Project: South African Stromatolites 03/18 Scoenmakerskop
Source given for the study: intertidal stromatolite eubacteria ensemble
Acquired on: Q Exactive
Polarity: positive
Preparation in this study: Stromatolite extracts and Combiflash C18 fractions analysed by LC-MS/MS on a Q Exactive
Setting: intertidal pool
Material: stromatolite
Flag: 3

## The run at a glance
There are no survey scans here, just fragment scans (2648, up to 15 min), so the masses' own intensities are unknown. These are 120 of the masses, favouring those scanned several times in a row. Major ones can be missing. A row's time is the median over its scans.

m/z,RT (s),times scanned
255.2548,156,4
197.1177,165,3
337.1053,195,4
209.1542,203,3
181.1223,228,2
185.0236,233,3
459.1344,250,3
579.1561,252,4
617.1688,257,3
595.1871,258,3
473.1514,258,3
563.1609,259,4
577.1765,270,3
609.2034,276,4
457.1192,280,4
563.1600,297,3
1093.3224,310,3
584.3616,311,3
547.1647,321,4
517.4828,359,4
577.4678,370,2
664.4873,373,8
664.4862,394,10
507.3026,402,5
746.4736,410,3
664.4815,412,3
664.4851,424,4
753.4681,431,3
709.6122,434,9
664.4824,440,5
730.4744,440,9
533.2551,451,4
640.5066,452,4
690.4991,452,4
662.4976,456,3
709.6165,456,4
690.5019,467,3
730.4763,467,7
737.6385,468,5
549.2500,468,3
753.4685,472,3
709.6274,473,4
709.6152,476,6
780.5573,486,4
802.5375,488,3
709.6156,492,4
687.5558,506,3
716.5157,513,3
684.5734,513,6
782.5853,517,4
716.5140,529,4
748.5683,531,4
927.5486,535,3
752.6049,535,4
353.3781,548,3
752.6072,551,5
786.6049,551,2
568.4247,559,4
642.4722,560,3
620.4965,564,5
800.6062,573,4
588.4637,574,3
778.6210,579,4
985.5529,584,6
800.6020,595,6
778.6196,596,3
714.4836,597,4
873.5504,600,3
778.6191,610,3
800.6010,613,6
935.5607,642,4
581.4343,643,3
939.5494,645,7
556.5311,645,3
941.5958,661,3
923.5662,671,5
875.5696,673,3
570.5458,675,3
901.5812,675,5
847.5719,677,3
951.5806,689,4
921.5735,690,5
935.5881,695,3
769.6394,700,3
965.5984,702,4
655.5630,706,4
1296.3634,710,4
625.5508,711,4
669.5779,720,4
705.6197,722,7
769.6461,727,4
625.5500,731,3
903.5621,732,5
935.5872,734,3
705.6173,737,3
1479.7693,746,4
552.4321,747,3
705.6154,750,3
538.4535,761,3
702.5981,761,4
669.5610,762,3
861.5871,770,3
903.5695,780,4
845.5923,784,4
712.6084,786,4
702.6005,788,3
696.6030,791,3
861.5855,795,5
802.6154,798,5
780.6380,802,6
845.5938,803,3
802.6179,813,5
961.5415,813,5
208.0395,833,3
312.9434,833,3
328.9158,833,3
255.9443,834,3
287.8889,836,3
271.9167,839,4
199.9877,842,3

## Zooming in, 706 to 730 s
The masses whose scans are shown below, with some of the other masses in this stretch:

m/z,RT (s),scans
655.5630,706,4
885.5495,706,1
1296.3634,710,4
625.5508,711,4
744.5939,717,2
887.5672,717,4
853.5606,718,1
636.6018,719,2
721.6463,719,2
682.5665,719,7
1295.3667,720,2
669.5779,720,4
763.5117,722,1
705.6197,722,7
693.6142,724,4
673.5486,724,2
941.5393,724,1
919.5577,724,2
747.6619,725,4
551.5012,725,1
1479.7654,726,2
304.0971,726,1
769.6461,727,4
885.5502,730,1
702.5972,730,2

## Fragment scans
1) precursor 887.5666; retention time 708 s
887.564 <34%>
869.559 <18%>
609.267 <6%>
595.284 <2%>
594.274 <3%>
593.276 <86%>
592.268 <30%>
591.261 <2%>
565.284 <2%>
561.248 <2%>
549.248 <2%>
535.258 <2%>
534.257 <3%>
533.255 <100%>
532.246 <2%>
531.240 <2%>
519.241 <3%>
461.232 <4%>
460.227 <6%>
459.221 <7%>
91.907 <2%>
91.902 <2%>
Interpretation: Tentative composition C55H75N4O6+. Estimated probability 0.57.
Peak assignments:
887.564 = C55H75N4O6+ (precursor)
869.559 = C55H73N4O5+ (H2O lost)
609.267 = C35H37N4O6+
593.276 = C35H37N4O5+
592.268 = C37H38NO6+
533.255 = C33H33N4O3+
460.227 = C32H30NO2+
459.221 = C30H27N4O+

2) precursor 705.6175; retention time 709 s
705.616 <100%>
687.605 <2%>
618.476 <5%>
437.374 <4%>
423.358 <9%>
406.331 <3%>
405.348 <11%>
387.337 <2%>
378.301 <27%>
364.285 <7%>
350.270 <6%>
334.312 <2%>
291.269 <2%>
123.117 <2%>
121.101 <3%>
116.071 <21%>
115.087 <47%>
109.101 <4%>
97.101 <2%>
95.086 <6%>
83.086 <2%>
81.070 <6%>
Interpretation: Likely formula C43H80N2O5 ([M+H]+, ion C43H81N2O5+). A better scan would help confirm this. Estimated probability 0.84.
Ranked candidates for C43H80N2O5 [M+H]+:
CCCCCCCCC=CCCCCCCCC(=O)OC(CCCCCCCC=CCCCCCCCC)CC(=O)NC(CCCN)C(=O)O (in silico) 0.16
CCCCCCCCC=CCCCCCCCC(=O)OC(C=CCCCCCCCC)CCCCCCCCC(=O)NC(CCCN)C(=O)O 0.05
none of these 0.79
Peak assignments:
705.616 = C43H81N2O5+ (precursor)
437.374 = C26H49N2O3+
423.358 = C25H47N2O3+
406.331 = C25H44NO3+
405.348 = C25H45N2O2+
387.337 = C25H43N2O+
378.301 = C23H40NO3+
364.285 = C22H38NO3+
350.270 = C21H36NO3+
291.269 = C20H35O+
121.101 = C9H13+
116.071 = C5H10NO2+
115.087 = C5H11N2O+
109.101 = C8H13+
97.101 = C7H13+
95.086 = C7H11+
83.086 = C6H11+
81.070 = C6H9+

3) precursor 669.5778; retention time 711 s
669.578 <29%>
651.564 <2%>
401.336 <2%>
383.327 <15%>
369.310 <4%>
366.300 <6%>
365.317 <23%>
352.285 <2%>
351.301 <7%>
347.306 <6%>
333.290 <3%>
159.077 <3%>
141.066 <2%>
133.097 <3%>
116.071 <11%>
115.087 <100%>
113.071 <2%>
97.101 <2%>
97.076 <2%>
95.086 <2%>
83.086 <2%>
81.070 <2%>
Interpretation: Likely formula C39H76N2O6 ([M+H]+, ion C39H77N2O6+). Estimated probability 0.96. Class: Carboxylic acids and derivatives.
Ranked candidates for C39H76N2O6 [M+H]+:
CCCCCCCCCCCCCCCC(CC(=O)NC(CCCN)C(=O)O)OC(=O)CC(O)CCCCCCCCCCCCC (in silico) 0.06
CC(C)CCCCCCCCCCCC(O)CC(=O)OC(CCCCCCCCCCCC(C)C)CC(=O)NC(CCCN)C(=O)O (in silico) 0.04
none of these 0.90
Peak assignments:
669.578 = C39H77N2O6+ (precursor)
383.327 = C22H43N2O3+
369.310 = C21H41N2O3+
366.300 = C22H40NO3+
365.317 = C22H41N2O2+
351.301 = C21H39N2O2+
347.306 = C22H39N2O+
116.071 = C5H10NO2+
115.087 = C5H11N2O+

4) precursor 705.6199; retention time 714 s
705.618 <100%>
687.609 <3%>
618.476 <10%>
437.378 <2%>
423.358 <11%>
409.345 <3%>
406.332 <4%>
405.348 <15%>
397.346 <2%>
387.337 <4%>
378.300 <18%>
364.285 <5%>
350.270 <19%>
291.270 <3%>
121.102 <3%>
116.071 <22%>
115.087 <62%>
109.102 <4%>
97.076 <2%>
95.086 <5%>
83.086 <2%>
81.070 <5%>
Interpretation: Tentative composition C43H81N2O5+. A better scan would help confirm this. Estimated probability 0.66.
Ranked candidates for C43H80N2O5 [M+H]+:
CCCCCCCCC=CCCCCCCCC(=O)OC(CCCCCCCC=CCCCCCCCC)CC(=O)NC(CCCN)C(=O)O (in silico) 0.12
CCCCCCCCC=CCCCCCCCC(=O)OC(C=CCCCCCCCC)CCCCCCCCC(=O)NC(CCCN)C(=O)O 0.04
none of these 0.84
Peak assignments:
705.618 = C43H81N2O5+ (precursor)
687.609 = C43H79N2O4+ (H2O lost)
423.358 = C25H47N2O3+
409.345 = C24H45N2O3+
406.332 = C25H44NO3+
405.348 = C25H45N2O2+
387.337 = C25H43N2O+
378.300 = C23H40NO3+
364.285 = C22H38NO3+
350.270 = C21H36NO3+
291.270 = C20H35O+
121.102 = C9H13+
116.071 = C5H10NO2+
115.087 = C5H11N2O+
109.102 = C8H13+
95.086 = C7H11+
81.070 = C6H9+

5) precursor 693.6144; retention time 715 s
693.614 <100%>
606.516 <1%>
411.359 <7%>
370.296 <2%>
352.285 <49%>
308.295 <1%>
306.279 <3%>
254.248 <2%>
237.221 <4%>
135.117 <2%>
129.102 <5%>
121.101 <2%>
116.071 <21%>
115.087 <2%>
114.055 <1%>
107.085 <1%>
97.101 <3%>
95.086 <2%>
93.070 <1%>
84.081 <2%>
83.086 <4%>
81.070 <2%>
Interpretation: Likely formula C42H80N2O5 ([M+H]+, ion C42H81N2O5+). Estimated probability 0.82. Class: Carboxylic acids and derivatives. A better scan would help confirm this.
Ranked candidates for C42H80N2O5 [M+H]+:
CCCCCCCCC=CCCCCCCCC(=O)OC(CCCCCCCCCC)CCCCCCCC(=O)NC(CCCN)C(=O)O 0.12
CCCCCCCCC=CCCCCCCCC(=O)OC(CCCCCCCCCCCCCCCC)CC(=O)NC(CCCN)C(=O)O (in silico) 0.05
CCCCCCCCCCCCCCCC(CC(=O)NC(CCCN)C(=O)O)OC(=O)CCCCCCCCCC1CC1CCCCCC 0.04
none of these 0.79
Peak assignments:
693.614 = C42H81N2O5+ (precursor)
411.359 = C24H47N2O3+
352.285 = C21H38NO3+
306.279 = C20H36NO+
237.221 = C16H29O+
135.117 = C10H15+
129.102 = C6H13N2O+
121.101 = C9H13+
116.071 = C5H10NO2+
97.101 = C7H13+
84.081 = C5H10N+
83.086 = C6H11+

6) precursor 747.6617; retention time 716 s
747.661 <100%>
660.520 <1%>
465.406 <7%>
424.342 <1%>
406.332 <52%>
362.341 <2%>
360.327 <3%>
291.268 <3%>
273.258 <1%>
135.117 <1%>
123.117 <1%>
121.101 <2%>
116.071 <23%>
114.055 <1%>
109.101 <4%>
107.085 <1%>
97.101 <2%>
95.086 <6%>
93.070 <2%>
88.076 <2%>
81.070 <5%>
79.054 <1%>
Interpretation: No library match. Ranked ion formulas (unconfirmed): C46H87N2O5+ 0.12. Small ions: 116.071 C5H10NO2+, 109.101 C8H13+, 95.086 C7H11+, 81.070 C6H9+.

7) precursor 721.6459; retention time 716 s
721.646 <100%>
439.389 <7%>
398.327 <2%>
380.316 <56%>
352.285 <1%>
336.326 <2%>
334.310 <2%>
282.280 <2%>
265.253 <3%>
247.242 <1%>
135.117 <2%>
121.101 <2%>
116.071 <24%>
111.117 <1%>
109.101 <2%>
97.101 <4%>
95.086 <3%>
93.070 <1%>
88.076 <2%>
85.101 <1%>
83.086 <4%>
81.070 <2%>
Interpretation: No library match. Ranked ion formulas (unconfirmed): C44H85N2O5+ 0.15. Small ions: 116.071 C5H10NO2+, 97.101 C7H13+, 83.086 C6H11+.

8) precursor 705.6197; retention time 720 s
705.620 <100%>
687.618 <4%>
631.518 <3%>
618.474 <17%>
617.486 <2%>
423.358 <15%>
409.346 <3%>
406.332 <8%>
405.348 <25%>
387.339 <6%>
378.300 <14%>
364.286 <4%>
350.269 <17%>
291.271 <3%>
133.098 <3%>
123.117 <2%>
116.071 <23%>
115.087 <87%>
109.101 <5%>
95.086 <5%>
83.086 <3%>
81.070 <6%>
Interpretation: Tentative composition C43H81N2O5+. A better scan would help confirm this. Estimated probability 0.70.
Ranked candidates for C43H80N2O5 [M+H]+:
CCCCCCCCC=CCCCCCCCC(=O)OC(CCCCCCCC=CCCCCCCCC)CC(=O)NC(CCCN)C(=O)O (in silico) 0.12
CCCCCCCCC=CCCCCCCCC(=O)OC(C=CCCCCCCCC)CCCCCCCCC(=O)NC(CCCN)C(=O)O 0.04
none of these 0.84
Peak assignments:
705.620 = C43H81N2O5+ (precursor)
423.358 = C25H47N2O3+
406.332 = C25H44NO3+
405.348 = C25H45N2O2+
387.339 = C25H43N2O+
378.300 = C23H40NO3+
364.286 = C22H38NO3+
350.269 = C21H36NO3+
116.071 = C5H10NO2+
115.087 = C5H11N2O+
109.101 = C8H13+
95.086 = C7H11+
81.070 = C6H9+

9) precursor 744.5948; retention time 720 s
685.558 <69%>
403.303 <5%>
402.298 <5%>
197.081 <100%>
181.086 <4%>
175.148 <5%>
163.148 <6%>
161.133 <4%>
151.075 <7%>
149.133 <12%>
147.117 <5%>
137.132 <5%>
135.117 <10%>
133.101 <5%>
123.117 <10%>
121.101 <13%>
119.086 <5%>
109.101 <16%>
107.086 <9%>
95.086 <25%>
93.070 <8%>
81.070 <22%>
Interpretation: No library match. Ranked ion formulas (unconfirmed): C42H82NO9+ 0.27; C42H83NO7P+ 0.25; C49H78NO4+ 0.23. Small ions: 163.148 C12H19+, 149.133 C11H17+, 135.117 C10H15+, 123.117 C9H15+, 121.101 C9H13+, 119.086 C9H11+, 109.101 C8H13+, 107.086 C8H11+, 95.086 C7H11+, 93.070 C7H9+, 81.070 C6H9+.

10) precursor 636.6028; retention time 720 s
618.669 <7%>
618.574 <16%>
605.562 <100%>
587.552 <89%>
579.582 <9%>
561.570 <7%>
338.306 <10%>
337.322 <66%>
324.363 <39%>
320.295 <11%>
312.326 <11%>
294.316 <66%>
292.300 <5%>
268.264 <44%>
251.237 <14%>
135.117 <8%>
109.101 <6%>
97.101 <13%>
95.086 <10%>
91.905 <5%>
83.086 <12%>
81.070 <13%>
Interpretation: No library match. Ranked ion formulas (unconfirmed): C39H78N3O3+ 0.25. Precursor loses CH5N to 605.562. Small ions: 135.117 C10H15+, 109.101 C8H13+, 97.101 C7H13+, 95.086 C7H11+, 83.086 C6H11+, 81.070 C6H9+.

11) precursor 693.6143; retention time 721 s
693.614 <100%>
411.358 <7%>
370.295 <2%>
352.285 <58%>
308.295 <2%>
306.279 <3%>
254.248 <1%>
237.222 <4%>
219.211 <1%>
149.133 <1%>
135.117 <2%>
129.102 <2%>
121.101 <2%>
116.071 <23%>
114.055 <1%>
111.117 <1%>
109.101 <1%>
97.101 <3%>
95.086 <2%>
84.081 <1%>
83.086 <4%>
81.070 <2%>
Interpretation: Likely formula C42H80N2O5 ([M+H]+, ion C42H81N2O5+). Estimated probability 0.86. Class: Carboxylic acids and derivatives. A better scan would help confirm this.
Ranked candidates for C42H80N2O5 [M+H]+:
CCCCCCCCC=CCCCCCCCC(=O)OC(CCCCCCCCCC)CCCCCCCC(=O)NC(CCCN)C(=O)O 0.12
CCCCCCCCC=CCCCCCCCC(=O)OC(CCCCCCCCCCCCCCCC)CC(=O)NC(CCCN)C(=O)O (in silico) 0.05
CCCCCCCCCCCCCCCC(CC(=O)NC(CCCN)C(=O)O)OC(=O)CCCCCCCCCC1CC1CCCCCC 0.04
none of these 0.79
Peak assignments:
693.614 = C42H81N2O5+ (precursor)
411.358 = C24H47N2O3+
352.285 = C21H38NO3+
306.279 = C20H36NO+
237.222 = C16H29O+
116.071 = C5H10NO2+
97.101 = C7H13+
83.086 = C6H11+

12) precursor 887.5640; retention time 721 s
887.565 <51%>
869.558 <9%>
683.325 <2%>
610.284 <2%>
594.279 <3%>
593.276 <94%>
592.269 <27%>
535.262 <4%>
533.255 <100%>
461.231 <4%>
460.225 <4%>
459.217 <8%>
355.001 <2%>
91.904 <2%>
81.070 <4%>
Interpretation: Tentative composition C55H75N4O6+. Estimated probability 0.57.
Peak assignments:
887.565 = C55H75N4O6+ (precursor)
869.558 = C55H73N4O5+ (H2O lost)
593.276 = C35H37N4O5+
592.269 = C37H38NO6+
533.255 = C33H33N4O3+

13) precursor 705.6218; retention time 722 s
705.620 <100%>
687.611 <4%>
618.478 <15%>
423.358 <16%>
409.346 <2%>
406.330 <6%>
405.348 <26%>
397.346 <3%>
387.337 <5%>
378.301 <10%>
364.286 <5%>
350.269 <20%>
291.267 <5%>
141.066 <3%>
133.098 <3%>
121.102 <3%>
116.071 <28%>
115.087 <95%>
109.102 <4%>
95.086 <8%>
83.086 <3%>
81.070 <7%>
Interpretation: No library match. No formula scored well. Small ions: 116.071 C5H10NO2+, 115.087 C5H11N2O+, 95.086 C7H11+, 81.070 C6H9+.

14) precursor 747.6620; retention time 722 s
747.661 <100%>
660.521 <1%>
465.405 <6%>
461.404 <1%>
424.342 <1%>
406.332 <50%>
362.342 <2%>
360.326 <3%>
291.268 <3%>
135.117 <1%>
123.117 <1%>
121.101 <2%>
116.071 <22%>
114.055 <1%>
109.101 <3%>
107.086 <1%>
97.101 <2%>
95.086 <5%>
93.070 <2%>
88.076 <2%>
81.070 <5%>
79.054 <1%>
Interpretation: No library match. Ranked ion formulas (unconfirmed): C46H87N2O5+ 0.11. Small ions: 116.071 C5H10NO2+, 109.101 C8H13+, 95.086 C7H11+, 81.070 C6H9+.

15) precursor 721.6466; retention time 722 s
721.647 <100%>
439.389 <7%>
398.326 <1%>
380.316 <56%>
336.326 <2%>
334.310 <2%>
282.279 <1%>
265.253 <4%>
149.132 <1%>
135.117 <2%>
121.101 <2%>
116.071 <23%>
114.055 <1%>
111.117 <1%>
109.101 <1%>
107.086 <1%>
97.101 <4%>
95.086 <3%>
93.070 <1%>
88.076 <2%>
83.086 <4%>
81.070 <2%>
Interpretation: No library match. Ranked ion formulas (unconfirmed): C44H85N2O5+ 0.20. Small ions: 116.071 C5H10NO2+, 97.101 C7H13+, 83.086 C6H11+.

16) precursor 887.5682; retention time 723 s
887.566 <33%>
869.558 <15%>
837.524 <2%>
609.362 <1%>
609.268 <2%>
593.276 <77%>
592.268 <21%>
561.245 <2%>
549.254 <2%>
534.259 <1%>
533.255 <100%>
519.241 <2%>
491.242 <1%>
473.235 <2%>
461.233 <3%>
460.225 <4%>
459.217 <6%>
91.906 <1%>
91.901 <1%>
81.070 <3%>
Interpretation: Tentative composition C55H75N4O6+. Estimated probability 0.57.
Peak assignments:
887.566 = C55H75N4O6+ (precursor)
869.558 = C55H73N4O5+ (H2O lost)
593.276 = C35H37N4O5+
592.268 = C37H38NO6+
533.255 = C33H33N4O3+

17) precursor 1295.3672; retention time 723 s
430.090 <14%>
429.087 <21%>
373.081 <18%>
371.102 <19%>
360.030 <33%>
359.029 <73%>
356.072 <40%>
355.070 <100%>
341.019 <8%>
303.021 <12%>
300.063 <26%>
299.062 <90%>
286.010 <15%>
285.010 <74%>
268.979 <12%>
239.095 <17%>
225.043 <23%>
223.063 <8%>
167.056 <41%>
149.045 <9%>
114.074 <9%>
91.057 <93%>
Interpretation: Likely siloxane background ion. Estimated probability 0.95.

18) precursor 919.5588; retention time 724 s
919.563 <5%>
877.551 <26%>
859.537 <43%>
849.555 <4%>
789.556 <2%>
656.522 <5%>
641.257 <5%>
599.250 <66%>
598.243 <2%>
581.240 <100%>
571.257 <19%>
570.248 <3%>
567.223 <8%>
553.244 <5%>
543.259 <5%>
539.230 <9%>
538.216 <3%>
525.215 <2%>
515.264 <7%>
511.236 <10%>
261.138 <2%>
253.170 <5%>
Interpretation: Tentative composition C55H75N4O8+. Estimated probability 0.63.
Peak assignments:
919.563 = C55H75N4O8+ (precursor)
877.551 = C53H73N4O7+ (C2H2O lost)
859.537 = C53H71N4O6+ (C2H4O2 lost)
599.250 = C33H35N4O7+
581.240 = C33H33N4O6+
567.223 = C32H31N4O6+
553.244 = C32H33N4O5+
543.259 = C31H35N4O5+
539.230 = C31H31N4O5+
253.170 = C17H21N2+

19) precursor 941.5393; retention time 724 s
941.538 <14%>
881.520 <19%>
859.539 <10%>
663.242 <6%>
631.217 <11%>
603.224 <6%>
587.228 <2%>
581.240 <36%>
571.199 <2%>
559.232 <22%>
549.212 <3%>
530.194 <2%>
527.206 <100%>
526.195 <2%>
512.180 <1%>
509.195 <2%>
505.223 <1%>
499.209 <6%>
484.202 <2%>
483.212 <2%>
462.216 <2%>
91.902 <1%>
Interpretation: Tentative composition C55H74N4NaO8+. Another ion of the same compound would help confirm this. Estimated probability 0.70.
Peak assignments:
941.538 = C55H74N4NaO8+ (precursor)
881.520 = C53H70N4NaO6+ (C2H4O2 lost)
631.217 = C34H32N4NaO7+

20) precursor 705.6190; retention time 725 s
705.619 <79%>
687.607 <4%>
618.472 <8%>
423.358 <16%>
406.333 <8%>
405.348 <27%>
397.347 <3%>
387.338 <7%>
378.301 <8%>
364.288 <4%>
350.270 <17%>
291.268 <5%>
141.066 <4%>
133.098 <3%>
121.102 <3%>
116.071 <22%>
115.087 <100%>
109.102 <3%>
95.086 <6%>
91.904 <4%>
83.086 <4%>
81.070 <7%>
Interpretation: Likely formula C43H80N2O5 ([M+H]+, ion C43H81N2O5+). A better scan would help confirm this. Estimated probability 0.77.
Ranked candidates for C43H80N2O5 [M+H]+:
CCCCCCCCC=CCCCCCCCC(=O)OC(CCCCCCCC=CCCCCCCCC)CC(=O)NC(CCCN)C(=O)O (in silico) 0.14
CCCCCCCCC=CCCCCCCCC(=O)OC(C=CCCCCCCCC)CCCCCCCCC(=O)NC(CCCN)C(=O)O 0.04
none of these 0.82
Peak assignments:
705.619 = C43H81N2O5+ (precursor)
423.358 = C25H47N2O3+
406.333 = C25H44NO3+
405.348 = C25H45N2O2+
387.338 = C25H43N2O+
378.301 = C23H40NO3+
350.270 = C21H36NO3+
291.268 = C20H35O+
116.071 = C5H10NO2+
115.087 = C5H11N2O+
95.086 = C7H11+
81.070 = C6H9+

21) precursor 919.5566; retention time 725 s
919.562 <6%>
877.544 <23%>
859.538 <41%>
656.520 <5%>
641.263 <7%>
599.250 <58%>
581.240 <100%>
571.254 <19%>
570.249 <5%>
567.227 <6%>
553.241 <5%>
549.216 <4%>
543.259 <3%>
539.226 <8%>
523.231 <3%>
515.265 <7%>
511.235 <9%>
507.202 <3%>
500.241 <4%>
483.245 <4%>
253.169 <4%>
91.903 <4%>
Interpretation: Tentative composition C55H75N4O8+. Estimated probability 0.63.
Peak assignments:
919.562 = C55H75N4O8+ (precursor)
877.544 = C53H73N4O7+ (C2H2O lost)
859.538 = C53H71N4O6+ (C2H4O2 lost)
641.263 = C35H37N4O8+
599.250 = C33H35N4O7+
581.240 = C33H33N4O6+
571.254 = C32H35N4O6+
570.249 = C34H36NO7+
567.227 = C32H31N4O6+
549.216 = C32H29N4O5+
253.169 = C17H21N2+

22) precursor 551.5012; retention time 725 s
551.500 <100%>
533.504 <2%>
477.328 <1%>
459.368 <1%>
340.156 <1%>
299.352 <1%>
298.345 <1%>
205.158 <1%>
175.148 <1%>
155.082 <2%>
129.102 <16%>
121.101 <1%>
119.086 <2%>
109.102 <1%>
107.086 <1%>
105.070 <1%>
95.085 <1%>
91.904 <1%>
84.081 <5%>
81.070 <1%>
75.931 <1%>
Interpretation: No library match. No formula scored well. Small ions: 121.101 C9H13+, 119.086 C9H11+, 109.102 C8H13+, 107.086 C8H11+, 105.070 C8H9+, 95.085 C7H11+, 84.081 C5H10N+, 81.070 C6H9+.

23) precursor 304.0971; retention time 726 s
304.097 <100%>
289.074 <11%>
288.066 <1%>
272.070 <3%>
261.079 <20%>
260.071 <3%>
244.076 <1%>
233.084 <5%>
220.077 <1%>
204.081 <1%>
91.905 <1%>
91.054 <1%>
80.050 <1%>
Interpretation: Likely formula C19H13NO3 ([M+H]+, ion C19H14NO3+). Estimated probability 0.88.
Ranked candidates for C19H13NO3 [M+H]+:
8-(1H-indol-3-yl)-2-methoxynaphthalene-1,4-dione, COC1=CC(=O)c2cccc(-c3c[nH]c4ccccc34)c2C1=O 0.30
none of these 0.70
Peak assignments:
304.097 = C19H14NO3+ (precursor)
289.074 = C18H11NO3+•
288.066 = C18H10NO3+ (CH4 lost)
272.070 = C18H10NO2+ (CH4O lost)
261.079 = C17H11NO2+•
260.071 = C17H10NO2+ (C2H4O lost)
233.084 = C16H11NO+•
80.050 = C5H6N+

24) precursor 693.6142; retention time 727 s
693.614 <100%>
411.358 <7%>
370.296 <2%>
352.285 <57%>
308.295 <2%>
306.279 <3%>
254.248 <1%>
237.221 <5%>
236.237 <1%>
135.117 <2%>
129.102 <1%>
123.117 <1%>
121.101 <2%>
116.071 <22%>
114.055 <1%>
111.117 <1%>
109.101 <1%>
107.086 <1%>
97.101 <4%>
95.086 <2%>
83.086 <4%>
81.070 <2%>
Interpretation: Likely formula C42H80N2O5 ([M+H]+, ion C42H81N2O5+). Estimated probability 0.81. Class: Carboxylic acids and derivatives. A better scan would help confirm this.
Ranked candidates for C42H80N2O5 [M+H]+:
CCCCCCCCC=CCCCCCCCC(=O)OC(CCCCCCCCCC)CCCCCCCC(=O)NC(CCCN)C(=O)O 0.10
CCCCCCCCC=CCCCCCCCC(=O)OC(CCCCCCCCCCCCCCCC)CC(=O)NC(CCCN)C(=O)O (in silico) 0.05
CCCCCCCCCCCCCCCC(CC(=O)NC(CCCN)C(=O)O)OC(=O)CCCCCCCCCC1CC1CCCCCC 0.03
none of these 0.82
Peak assignments:
693.614 = C42H81N2O5+ (precursor)
411.358 = C24H47N2O3+
352.285 = C21H38NO3+
306.279 = C20H36NO+
237.221 = C16H29O+
116.071 = C5H10NO2+
97.101 = C7H13+
83.086 = C6H11+

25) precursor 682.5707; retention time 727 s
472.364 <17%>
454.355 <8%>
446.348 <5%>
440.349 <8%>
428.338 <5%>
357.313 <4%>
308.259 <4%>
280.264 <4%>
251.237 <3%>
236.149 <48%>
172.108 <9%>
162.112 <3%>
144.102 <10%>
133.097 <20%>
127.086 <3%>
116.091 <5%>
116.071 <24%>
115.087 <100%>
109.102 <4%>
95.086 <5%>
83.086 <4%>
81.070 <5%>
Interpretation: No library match. No formula scored well. Small ions: 133.097 C5H13N2O2+, 116.071 C5H10NO2+, 115.087 C5H11N2O+, 81.070 C6H9+.

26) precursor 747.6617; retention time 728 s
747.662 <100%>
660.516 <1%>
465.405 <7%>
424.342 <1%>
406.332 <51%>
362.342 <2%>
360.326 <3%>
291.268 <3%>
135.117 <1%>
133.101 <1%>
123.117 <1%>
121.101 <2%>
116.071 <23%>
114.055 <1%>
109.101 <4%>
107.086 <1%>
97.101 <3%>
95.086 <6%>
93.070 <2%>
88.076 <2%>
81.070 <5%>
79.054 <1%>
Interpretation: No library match. Ranked ion formulas (unconfirmed): C46H87N2O5+ 0.11. Small ions: 116.071 C5H10NO2+, 109.101 C8H13+, 97.101 C7H13+, 95.086 C7H11+, 81.070 C6H9+.

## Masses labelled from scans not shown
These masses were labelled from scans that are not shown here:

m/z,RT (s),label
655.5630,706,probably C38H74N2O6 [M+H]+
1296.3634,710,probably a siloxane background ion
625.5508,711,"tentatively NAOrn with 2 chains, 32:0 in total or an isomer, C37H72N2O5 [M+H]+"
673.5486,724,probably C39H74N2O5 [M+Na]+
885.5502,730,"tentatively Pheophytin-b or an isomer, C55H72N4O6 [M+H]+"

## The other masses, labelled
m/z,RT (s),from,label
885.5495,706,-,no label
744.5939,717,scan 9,no label
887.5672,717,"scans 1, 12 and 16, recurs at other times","tentatively C55H75N4O6+ (perhaps background, or a peak's tail)"
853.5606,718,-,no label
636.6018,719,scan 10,no label
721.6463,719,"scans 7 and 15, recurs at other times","no label (perhaps background, or a peak's tail)"
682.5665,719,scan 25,no label
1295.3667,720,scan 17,probably a siloxane background ion
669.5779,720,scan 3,probably C39H76N2O6 [M+H]+
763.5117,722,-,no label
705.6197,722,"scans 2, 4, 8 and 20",probably C43H80N2O5 [M+H]+
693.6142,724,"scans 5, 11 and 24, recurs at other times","probably C42H80N2O5 [M+H]+ (perhaps background, or a peak's tail)"
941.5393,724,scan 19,tentatively C55H74N4NaO8+
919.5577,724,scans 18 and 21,tentatively C55H75N4O8+
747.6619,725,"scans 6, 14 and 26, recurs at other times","no label (perhaps background, or a peak's tail)"
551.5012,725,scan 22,no label
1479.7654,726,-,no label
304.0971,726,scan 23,probably C19H13NO3 [M+H]+
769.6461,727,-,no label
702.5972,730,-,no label